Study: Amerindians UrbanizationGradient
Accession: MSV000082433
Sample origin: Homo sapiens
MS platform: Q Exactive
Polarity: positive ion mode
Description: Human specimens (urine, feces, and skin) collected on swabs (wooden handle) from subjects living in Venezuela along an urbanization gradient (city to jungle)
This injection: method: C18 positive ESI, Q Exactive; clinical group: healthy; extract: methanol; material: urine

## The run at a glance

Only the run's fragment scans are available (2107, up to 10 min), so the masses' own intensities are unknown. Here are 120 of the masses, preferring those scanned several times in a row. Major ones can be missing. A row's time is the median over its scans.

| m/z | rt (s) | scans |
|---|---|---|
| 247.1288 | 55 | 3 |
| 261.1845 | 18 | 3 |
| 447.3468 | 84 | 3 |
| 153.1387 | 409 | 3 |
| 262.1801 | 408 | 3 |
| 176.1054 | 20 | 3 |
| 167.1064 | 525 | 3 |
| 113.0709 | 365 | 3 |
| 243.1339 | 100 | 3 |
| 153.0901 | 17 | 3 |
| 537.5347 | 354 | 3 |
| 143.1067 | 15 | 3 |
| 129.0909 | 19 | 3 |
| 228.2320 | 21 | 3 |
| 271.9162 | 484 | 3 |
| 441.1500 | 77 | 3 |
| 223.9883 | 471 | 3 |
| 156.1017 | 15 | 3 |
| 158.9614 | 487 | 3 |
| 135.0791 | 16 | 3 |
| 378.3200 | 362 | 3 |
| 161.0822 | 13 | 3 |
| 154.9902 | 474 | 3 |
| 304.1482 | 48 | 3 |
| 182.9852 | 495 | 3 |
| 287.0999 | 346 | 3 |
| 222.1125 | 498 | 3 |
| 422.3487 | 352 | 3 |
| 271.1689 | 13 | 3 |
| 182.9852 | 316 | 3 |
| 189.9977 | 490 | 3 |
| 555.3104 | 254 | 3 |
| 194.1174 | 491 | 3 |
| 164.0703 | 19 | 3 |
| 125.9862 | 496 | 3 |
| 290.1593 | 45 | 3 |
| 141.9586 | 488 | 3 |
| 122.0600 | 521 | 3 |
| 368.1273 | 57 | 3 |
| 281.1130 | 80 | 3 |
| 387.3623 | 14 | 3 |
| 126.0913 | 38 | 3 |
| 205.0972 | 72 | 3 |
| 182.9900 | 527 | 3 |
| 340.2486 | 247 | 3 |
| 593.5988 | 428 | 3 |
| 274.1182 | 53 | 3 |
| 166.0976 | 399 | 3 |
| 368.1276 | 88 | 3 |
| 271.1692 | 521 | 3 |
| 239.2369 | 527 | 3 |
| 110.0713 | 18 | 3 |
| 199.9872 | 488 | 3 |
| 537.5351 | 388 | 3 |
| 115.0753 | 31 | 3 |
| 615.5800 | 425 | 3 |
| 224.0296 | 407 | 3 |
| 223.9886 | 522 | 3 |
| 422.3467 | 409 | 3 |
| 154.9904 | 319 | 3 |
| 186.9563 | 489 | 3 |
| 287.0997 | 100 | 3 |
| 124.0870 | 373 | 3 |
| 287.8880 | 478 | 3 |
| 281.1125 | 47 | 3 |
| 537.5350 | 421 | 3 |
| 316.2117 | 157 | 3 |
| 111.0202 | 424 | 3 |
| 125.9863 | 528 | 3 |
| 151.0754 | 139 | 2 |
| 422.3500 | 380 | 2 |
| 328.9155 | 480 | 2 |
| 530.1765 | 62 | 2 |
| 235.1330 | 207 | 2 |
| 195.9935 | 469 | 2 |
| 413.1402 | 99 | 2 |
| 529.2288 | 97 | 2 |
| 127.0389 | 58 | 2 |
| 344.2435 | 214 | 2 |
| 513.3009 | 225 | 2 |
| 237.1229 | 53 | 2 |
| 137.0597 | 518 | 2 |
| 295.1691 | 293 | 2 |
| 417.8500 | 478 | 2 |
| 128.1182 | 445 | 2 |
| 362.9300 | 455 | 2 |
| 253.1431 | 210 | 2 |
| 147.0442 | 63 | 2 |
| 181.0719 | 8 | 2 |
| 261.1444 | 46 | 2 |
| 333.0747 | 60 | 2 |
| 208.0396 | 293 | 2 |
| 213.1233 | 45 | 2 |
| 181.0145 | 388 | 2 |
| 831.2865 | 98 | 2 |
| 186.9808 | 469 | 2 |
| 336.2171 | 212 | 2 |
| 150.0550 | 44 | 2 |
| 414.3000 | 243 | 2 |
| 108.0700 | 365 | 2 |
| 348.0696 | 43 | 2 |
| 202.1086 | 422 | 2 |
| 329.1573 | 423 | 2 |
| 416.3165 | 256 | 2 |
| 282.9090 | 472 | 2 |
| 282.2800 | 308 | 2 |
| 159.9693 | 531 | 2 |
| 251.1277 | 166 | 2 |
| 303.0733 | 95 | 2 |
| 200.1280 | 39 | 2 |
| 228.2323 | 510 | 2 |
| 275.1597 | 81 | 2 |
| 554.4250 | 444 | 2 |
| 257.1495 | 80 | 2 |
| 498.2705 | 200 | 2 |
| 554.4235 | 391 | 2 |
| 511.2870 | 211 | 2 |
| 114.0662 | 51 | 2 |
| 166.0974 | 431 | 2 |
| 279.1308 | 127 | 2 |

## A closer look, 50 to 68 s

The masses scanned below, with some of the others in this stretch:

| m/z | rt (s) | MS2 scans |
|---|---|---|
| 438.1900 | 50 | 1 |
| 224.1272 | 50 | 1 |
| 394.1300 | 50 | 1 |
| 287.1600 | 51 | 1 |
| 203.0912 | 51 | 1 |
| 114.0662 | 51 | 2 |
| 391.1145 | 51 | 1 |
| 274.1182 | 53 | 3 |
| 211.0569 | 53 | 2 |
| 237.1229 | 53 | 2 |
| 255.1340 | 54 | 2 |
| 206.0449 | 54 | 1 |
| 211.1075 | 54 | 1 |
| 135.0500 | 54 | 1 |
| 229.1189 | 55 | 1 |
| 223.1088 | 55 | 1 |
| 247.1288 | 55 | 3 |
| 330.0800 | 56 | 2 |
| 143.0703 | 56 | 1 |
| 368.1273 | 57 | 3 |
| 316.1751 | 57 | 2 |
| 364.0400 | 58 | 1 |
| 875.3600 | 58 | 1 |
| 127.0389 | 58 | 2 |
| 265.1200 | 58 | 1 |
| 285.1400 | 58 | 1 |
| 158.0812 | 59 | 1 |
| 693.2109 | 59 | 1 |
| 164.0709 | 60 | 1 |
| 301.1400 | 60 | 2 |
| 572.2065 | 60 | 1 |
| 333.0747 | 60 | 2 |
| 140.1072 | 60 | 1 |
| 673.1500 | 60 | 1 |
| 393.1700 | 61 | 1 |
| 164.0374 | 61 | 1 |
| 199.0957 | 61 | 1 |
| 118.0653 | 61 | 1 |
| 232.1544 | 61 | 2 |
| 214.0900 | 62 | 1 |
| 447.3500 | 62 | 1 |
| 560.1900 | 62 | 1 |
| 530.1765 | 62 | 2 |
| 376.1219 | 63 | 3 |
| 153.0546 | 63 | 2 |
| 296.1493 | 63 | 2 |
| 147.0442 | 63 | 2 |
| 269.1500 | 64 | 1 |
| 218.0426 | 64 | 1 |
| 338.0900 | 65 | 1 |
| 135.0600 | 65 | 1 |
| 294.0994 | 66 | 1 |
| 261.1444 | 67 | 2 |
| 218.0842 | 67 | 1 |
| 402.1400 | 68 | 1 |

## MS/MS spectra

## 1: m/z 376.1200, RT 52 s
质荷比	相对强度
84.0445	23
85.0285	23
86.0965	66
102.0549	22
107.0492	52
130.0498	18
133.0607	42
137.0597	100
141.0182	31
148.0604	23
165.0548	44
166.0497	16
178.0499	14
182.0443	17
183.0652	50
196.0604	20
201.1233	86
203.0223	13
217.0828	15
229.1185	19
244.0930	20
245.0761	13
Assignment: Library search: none. No formula scored well. Fragments with one fitting formula: 130.0498 C5H8NO3+, 102.0549 C4H8NO2+, 86.0965 C5H12N+, 85.0285 C4H5O2+, 84.0445 C4H6NO+.

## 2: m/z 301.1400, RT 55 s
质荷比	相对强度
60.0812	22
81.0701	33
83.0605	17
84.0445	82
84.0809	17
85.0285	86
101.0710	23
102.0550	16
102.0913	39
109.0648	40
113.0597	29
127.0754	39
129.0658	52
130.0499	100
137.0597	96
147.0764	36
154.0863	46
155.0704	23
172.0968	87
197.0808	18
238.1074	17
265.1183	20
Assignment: Likely formula C13H20N2O6 ([M+H]+, ion C13H21N2O6+). Likely class: Carboxylic acids and derivatives.
Annotated peaks:
  60.0812 C3H10N+
  81.0701 C6H9+
  83.0605 C4H7N2+
  84.0445 C4H6NO+
  84.0809 C5H10N+
  85.0285 C4H5O2+
  101.0710 C4H9N2O+
  102.0550 C4H8NO2+ (loss of C9H13NO4)
  102.0913 C5H12NO+ (loss of C8H9NO5)
  109.0648 C7H9O+ (loss of C6H12N2O5)
  113.0597 C6H9O2+ (loss of C7H12N2O4)
  127.0754 C7H11O2+ (loss of C6H10N2O4)
  129.0658 C5H9N2O2+ (loss of C8H12O4)
  130.0499 C5H8NO3+ (loss of C8H13NO3)
  137.0597 C8H9O2+ (loss of C5H12N2O4)
  147.0764 C5H11N2O3+ (loss of C8H10O3)
  154.0863 C8H12NO2+ (loss of C5H9NO4)
  155.0704 C8H11O3+ (loss of C5H10N2O3)
  172.0968 C8H14NO3+ (loss of C5H7NO3)
  197.0808 C10H13O4+ (loss of C3H8N2O2)
  238.1074 C12H16NO4+ (loss of CH5NO2)
  265.1183 C13H17N2O4+ (loss of 2 H2O)

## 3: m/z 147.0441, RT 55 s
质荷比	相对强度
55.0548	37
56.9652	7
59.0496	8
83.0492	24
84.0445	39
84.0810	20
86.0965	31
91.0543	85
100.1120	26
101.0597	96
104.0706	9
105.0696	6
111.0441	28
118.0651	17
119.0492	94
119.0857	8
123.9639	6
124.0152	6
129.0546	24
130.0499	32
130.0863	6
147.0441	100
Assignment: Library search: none. No formula scored well. Losses from the precursor: CO to 119.0492. Fragments with one fitting formula: 91.0543 C7H7+, 84.0810 C5H10N+, 84.0445 C4H6NO+, 83.0492 C5H7O+, 55.0548 C4H7+.

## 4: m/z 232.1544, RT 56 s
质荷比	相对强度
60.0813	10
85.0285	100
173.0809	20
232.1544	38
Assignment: Level 3: CAR 4:0 | C11H21NO4 | [M+H]+.
Annotated peaks:
  60.0813 C3H10N+ (loss of C8H12O4)
  85.0285 C4H5O2+ (loss of C7H17NO2)
  173.0809 C8H13O4+ (loss of C3H9N)
  232.1544 precursor

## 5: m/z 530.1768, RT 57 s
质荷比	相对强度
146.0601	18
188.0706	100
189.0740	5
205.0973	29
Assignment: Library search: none. Tentative formulas, best first: C25H28N3O10+ 0.08.

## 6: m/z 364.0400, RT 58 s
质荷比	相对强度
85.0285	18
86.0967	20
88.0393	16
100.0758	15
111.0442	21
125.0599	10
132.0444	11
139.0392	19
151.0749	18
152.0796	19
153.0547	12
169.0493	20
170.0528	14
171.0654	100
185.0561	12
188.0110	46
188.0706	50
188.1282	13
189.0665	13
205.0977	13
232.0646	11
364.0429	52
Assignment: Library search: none. Tentative formulas, best first: C13H15N3NaO4S2+ 0.08. Fragments with one fitting formula: 139.0392 C7H7O3+, 125.0599 C7H9O2+, 111.0442 C6H7O2+, 88.0393 C3H6NO2+, 86.0967 C5H12N+, 85.0285 C4H5O2+.

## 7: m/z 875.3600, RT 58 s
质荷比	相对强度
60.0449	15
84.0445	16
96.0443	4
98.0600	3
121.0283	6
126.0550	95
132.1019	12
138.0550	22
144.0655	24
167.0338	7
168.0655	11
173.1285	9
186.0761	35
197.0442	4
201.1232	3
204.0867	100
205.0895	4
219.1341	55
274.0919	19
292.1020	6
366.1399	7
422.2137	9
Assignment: Ion formula probably C34H59N4O22+.
Annotated peaks:
  60.0449 C2H6NO+
  84.0445 C4H6NO+
  121.0283 C7H5O2+
  126.0550 C6H8NO2+
  132.1019 C6H14NO2+
  138.0550 C7H8NO2+
  144.0655 C6H10NO3+
  167.0338 C8H7O4+
  168.0655 C8H10NO3+
  173.1285 C8H17N2O2+
  186.0761 C8H12NO4+
  197.0442 C9H9O5+
  204.0867 C8H14NO5+
  219.1341 C9H19N2O4+
  274.0919 C11H16NO7+
  292.1020 C11H18NO8+
  366.1399 C14H24NO10+

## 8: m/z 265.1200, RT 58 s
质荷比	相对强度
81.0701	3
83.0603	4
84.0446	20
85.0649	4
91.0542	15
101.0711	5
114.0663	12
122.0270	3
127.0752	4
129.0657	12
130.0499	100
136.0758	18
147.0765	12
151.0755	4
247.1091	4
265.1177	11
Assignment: Level 3: C13H16N2O4 | [M+H]+ | Phenylacetylglutamine or isomer | NC(=O)CCC(NC(=O)Cc1ccccc1)C(=O)O. Compound class: Organic acids and derivatives > Carboxylic acids and derivatives.
Annotated peaks:
  83.0603 C4H7N2+ (loss of C9H10O4)
  84.0446 C4H6NO+ (loss of C9H11NO3)
  91.0542 C7H7+ (loss of C6H10N2O4)
  101.0711 C4H9N2O+ (loss of C9H8O3)
  129.0657 C5H9N2O2+ (loss of C8H8O2)
  130.0499 C5H8NO3+ (loss of C8H9NO)
  136.0758 C8H10NO+ (loss of C5H7NO3)
  147.0765 C5H11N2O3+ (loss of C8H6O)
  247.1091 C13H15N2O3+ (loss of H2O)
  265.1177 precursor

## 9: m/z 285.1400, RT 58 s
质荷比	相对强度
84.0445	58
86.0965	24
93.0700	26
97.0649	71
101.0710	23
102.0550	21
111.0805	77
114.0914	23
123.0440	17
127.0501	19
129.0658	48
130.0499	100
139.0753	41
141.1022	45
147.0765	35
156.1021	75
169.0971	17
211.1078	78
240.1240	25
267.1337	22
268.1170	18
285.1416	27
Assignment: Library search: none. No formula scored well. Fragments with one fitting formula: 156.1021 C8H14NO2+, 147.0765 C5H11N2O3+, 102.0550 C4H8NO2+, 101.0710 C4H9N2O+, 93.0700 C7H9+, 86.0965 C5H12N+, 84.0445 C4H6NO+.

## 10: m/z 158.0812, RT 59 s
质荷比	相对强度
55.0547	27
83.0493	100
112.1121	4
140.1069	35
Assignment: Ion formula C7H12NO3+; adduct and structure open. This scan alone may not settle the call.
Annotated peaks:
  55.0547 C4H7+ (loss of C3H5NO3)
  83.0493 C5H7O+ (loss of C2H5NO2)

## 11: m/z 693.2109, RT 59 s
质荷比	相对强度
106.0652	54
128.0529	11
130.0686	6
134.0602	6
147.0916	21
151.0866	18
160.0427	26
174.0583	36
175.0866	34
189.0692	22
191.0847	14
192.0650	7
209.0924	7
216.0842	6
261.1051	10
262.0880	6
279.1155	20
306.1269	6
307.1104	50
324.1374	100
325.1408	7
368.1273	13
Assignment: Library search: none. No formula scored well. Fragments with one fitting formula: 147.0916 C9H11N2+, 106.0652 C7H8N+.

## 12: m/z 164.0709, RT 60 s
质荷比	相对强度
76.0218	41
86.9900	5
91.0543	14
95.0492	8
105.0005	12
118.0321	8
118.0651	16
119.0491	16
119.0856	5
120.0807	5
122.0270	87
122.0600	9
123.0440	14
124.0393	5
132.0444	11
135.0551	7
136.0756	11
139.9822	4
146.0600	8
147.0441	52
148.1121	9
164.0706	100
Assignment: Ion formula C9H10NO2+; adduct and structure open.

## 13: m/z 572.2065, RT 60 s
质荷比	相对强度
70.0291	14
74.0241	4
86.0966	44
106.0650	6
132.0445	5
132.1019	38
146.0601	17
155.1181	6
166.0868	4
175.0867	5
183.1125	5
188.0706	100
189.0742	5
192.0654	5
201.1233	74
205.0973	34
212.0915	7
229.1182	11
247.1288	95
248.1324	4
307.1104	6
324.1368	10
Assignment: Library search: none. No formula scored well. Fragments with one fitting formula: 155.1181 C8H15N2O+, 106.0650 C7H8N+, 86.0966 C5H12N+, 70.0291 C3H4NO+.

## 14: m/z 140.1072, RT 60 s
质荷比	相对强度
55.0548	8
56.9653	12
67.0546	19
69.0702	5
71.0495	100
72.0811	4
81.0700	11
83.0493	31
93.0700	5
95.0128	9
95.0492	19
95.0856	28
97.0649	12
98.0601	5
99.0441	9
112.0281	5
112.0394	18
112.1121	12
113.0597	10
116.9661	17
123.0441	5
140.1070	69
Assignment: Likely formula C8H13NO ([M+H]+, ion C8H14NO+).
Annotated peaks:
  55.0548 C4H7+ (loss of C4H7NO)
  67.0546 C5H7+ (loss of C3H7NO)
  69.0702 C5H9+ (loss of C3H5NO)
  71.0495 C4H7O+ (loss of C4H7N)
  72.0811 C4H10N+ (loss of C4H4O)
  81.0700 C6H9+ (loss of C2H5NO)
  83.0493 C5H7O+ (loss of C3H7N)
  93.0700 C7H9+ (loss of CH5NO)
  95.0492 C6H7O+ (loss of C2H7N)
  95.0856 C7H11+ (loss of CH3NO)
  97.0649 C6H9O+ (loss of C2H5N)
  98.0601 C5H8NO+ (loss of C3H6)
  112.1121 C7H14N+ (loss of CO)
  140.1070 precursor

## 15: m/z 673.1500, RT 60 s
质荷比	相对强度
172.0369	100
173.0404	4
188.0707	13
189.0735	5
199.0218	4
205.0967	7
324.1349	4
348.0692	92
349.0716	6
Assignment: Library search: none. Tentative formulas, best first: C28H30N2NaO16+ 0.09.

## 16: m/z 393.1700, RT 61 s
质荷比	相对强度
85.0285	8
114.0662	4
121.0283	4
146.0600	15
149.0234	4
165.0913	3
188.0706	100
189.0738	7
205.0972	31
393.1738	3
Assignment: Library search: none. Tentative formulas, best first: C16H29N2O7S+ 0.16. Fragments with one fitting formula: 85.0285 C4H5O2+.

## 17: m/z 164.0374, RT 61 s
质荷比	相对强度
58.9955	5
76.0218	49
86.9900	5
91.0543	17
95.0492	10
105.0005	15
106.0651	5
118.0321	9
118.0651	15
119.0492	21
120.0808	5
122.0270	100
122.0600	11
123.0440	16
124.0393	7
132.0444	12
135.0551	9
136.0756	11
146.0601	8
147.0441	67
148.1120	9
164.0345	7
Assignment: Tentatively N-acetyl-l-cysteine, CC(=O)NC(CS)C(=O)O or a related isomer (C5H9NO3S, [M+H]+).

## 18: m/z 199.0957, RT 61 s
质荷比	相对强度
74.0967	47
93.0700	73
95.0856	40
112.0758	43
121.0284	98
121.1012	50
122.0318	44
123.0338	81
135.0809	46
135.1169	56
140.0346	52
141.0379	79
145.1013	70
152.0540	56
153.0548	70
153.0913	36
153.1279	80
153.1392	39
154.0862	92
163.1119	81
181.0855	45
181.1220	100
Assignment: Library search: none. No formula scored well. Losses from the precursor: H2O to 181.0855, CH2O2 to 153.0913, C2H6O to 153.0548, CH2O2 + H2O to 135.0809. Fragments with one fitting formula: 153.0548 C8H9O3+, 145.1013 C11H13+, 140.0346 C6H6NO3+, 135.0809 C9H11O+, 121.1012 C9H13+, 95.0856 C7H11+, 93.0700 C7H9+.

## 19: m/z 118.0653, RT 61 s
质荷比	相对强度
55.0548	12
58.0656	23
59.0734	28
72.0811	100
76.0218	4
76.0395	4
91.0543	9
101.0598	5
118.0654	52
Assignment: Ion formula probably C8H8N+.

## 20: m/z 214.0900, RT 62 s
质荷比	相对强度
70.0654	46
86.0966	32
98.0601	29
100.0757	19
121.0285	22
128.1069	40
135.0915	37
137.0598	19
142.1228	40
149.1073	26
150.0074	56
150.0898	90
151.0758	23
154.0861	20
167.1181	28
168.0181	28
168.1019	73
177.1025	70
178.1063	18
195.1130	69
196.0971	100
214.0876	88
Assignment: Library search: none. No formula scored well. Fragments with one fitting formula: 135.0915 C8H11N2+, 86.0966 C5H12N+, 70.0654 C4H8N+.

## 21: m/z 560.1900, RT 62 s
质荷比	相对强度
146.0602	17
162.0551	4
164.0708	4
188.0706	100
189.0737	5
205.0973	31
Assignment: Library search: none. Tentative formulas, best first: C23H34N3O11S+ 0.17.

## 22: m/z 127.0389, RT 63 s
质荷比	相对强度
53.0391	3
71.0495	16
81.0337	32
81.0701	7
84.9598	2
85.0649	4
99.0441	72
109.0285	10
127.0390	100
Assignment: Ion formula C6H7O3+; adduct and structure open.
Annotated peaks:
  71.0495 C4H7O+ (loss of C2O2)
  81.0337 C5H5O+ (loss of CH2O2)
  99.0441 C5H7O2+ (loss of CO)
  109.0285 C6H5O2+ (loss of H2O)
  127.0390 precursor

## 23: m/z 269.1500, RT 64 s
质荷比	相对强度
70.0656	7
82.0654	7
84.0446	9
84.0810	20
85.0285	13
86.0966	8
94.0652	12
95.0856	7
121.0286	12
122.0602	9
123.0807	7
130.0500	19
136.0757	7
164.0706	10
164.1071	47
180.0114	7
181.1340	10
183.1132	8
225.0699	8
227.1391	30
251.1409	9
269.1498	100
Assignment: Ion formula probably C13H21N2O4+.
Annotated peaks:
  70.0656 C4H8N+ (loss of C9H13NO4)
  82.0654 C5H8N+ (loss of C8H13NO4)
  84.0446 C4H6NO+ (loss of C9H15NO3)
  84.0810 C5H10N+ (loss of C8H11NO4)
  85.0285 C4H5O2+ (loss of C9H16N2O2)
  86.0966 C5H12N+ (loss of C8H9NO4)
  94.0652 C6H8N+ (loss of C7H13NO4)
  95.0856 C7H11+ (loss of C6H10N2O4)
  121.0286 C7H5O2+ (loss of C6H16N2O2)
  122.0602 C7H8NO+ (loss of C6H13NO3)
  123.0807 C8H11O+ (loss of C5H10N2O3)
  130.0500 C5H8NO3+ (loss of C8H13NO)
  136.0757 C8H10NO+ (loss of C5H11NO3)
  164.0706 C9H10NO2+ (loss of C4H11NO2)
  164.1071 C10H14NO+ (loss of C3H7NO3)
  181.1340 C10H17N2O+ (loss of C3H4O3)
  183.1132 C9H15N2O2+ (loss of C4H6O2)
  227.1391 C11H19N2O3+ (loss of C2H2O)
  269.1498 precursor

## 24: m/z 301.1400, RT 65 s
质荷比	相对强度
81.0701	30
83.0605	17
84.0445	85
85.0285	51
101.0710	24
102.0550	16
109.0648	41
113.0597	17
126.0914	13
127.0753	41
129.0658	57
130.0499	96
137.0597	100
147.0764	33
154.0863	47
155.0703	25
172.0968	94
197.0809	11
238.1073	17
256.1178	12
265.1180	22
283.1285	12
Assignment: Likely formula C13H20N2O6 ([M+H]+, ion C13H21N2O6+). Likely class: Carboxylic acids and derivatives.
Annotated peaks:
  81.0701 C6H9+
  83.0605 C4H7N2+
  84.0445 C4H6NO+
  85.0285 C4H5O2+
  101.0710 C4H9N2O+
  102.0550 C4H8NO2+ (loss of C9H13NO4)
  109.0648 C7H9O+ (loss of C6H12N2O5)
  113.0597 C6H9O2+ (loss of C7H12N2O4)
  126.0914 C7H12NO+ (loss of C6H9NO5)
  127.0753 C7H11O2+ (loss of C6H10N2O4)
  129.0658 C5H9N2O2+ (loss of C8H12O4)
  130.0499 C5H8NO3+ (loss of C8H13NO3)
  137.0597 C8H9O2+ (loss of C5H12N2O4)
  147.0764 C5H11N2O3+ (loss of C8H10O3)
  154.0863 C8H12NO2+ (loss of C5H9NO4)
  155.0703 C8H11O3+ (loss of C5H10N2O3)
  172.0968 C8H14NO3+ (loss of C5H7NO3)
  197.0809 C10H13O4+ (loss of C3H8N2O2)
  238.1073 C12H16NO4+ (loss of CH5NO2)
  256.1178 C12H18NO5+ (loss of CH3NO)
  265.1180 C13H17N2O4+ (loss of 2 H2O)
  283.1285 C13H19N2O5+ (loss of H2O)

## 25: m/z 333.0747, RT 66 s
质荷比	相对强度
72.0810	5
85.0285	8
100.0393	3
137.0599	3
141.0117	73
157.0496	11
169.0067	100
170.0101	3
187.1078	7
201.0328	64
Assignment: [M+H]+ of C12H16N2O7S, probably COC(=O)Cc1cn(C2OC(CO)C(O)C2O)c(=S)[nH]c1=O. Likely class: Pyrimidine nucleosides.
Ranked candidates:
  COC(=O)Cc1cn(C2OC(CO)C(O)C2O)c(=S)[nH]c1=O as [M+H]+ (74%)
  COC(=O)CSc1[nH]c(=O)cc[n+]1C1OC(CO)C(O)C1O as [M+H]+ (4%)
  none of these (22%)
Annotated peaks:
  72.0810 C4H10N+
  85.0285 C4H5O2+
  141.0117 C5H5N2OS+ (loss of C7H12O6)
  157.0496 C7H9O4+ (loss of C5H8N2O3S)
  169.0067 C6H5N2O2S+ (loss of C6H12O5)
  187.1078 C8H15N2O3+ (loss of C4H2O4S)
  201.0328 C7H9N2O3S+ (piece *n1cc(CC(=O)OC)c(=O)[nH]c1=S)

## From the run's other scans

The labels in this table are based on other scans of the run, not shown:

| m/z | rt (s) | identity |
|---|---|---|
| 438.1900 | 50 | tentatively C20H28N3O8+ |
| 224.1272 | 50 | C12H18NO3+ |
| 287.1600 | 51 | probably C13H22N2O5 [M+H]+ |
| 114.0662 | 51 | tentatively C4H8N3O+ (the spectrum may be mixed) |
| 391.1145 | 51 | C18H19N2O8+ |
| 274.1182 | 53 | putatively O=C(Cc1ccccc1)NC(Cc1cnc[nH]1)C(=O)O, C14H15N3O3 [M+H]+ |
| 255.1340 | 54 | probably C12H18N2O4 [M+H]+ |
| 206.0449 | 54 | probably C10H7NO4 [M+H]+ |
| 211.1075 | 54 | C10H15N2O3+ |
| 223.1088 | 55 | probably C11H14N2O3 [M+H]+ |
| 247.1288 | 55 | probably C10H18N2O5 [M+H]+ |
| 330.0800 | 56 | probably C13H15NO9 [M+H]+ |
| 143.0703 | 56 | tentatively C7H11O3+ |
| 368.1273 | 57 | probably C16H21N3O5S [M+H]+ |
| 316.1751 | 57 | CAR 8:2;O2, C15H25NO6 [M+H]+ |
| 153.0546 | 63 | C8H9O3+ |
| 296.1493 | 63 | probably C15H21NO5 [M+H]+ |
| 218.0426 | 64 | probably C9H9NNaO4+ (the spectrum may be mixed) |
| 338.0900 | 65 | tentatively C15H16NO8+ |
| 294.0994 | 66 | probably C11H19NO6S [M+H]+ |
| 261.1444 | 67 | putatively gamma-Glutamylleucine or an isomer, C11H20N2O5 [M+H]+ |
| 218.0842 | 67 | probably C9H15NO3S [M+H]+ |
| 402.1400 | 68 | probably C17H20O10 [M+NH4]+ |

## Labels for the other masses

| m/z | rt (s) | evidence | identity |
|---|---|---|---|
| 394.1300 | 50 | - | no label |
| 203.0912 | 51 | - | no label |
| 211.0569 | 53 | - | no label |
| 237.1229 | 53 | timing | probably [M+H-H2O]+ of the molecule that gives 255.1340 (C12H18N2O4) |
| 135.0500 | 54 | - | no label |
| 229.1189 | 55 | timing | probably [M+H-H2O]+ of the molecule that gives 247.1288 (C10H18N2O5) |
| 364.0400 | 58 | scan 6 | no label |
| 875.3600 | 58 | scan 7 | tentatively C34H59N4O22+ |
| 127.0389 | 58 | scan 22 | C6H7O3+ |
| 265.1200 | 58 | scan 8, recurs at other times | tentatively Phenylacetylglutamine or an isomer, C13H16N2O4 [M+H]+ (perhaps background, or a peak's tail) |
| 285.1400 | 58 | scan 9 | no label |
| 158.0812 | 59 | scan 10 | probably C7H12NO3+ |
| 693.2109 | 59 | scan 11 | no label |
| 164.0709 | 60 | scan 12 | probably C9H10NO2+ |
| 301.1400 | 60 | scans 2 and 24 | probably C13H20N2O6 [M+H]+ |
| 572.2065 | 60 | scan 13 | no label |
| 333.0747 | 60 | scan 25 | likely COC(=O)Cc1cn(C2OC(CO)C(O)C2O)c(=S)[nH]c1=O, C12H16N2O7S [M+H]+ |
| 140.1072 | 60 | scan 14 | probably C8H13NO [M+H]+ |
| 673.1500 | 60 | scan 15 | no label |
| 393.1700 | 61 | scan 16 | no label |
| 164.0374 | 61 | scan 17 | tentatively N-acetyl-l-cysteine or an isomer, C5H9NO3S [M+H]+ |
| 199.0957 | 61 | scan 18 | no label |
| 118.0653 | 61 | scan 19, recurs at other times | tentatively C8H8N+ (perhaps background, or a peak's tail) |
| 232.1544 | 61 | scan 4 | CAR 4:0, C11H21NO4 [M+H]+ |
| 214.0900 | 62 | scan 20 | no label |
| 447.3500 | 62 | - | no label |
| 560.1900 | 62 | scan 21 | no label |
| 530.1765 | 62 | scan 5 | no label |
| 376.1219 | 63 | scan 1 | no label |
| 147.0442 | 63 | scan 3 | no label |
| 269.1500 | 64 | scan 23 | tentatively C13H21N2O4+ |
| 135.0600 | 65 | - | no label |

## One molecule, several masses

- At 54 s, 2 masses probably come from one molecule, C12H18N2O4: 255.1340 [M+H]+ and 237.1229 [M+H-H2O]+.
- At 55 s, 2 masses probably come from one molecule, C10H18N2O5: 247.1288 [M+H]+ and 229.1189 [M+H-H2O]+.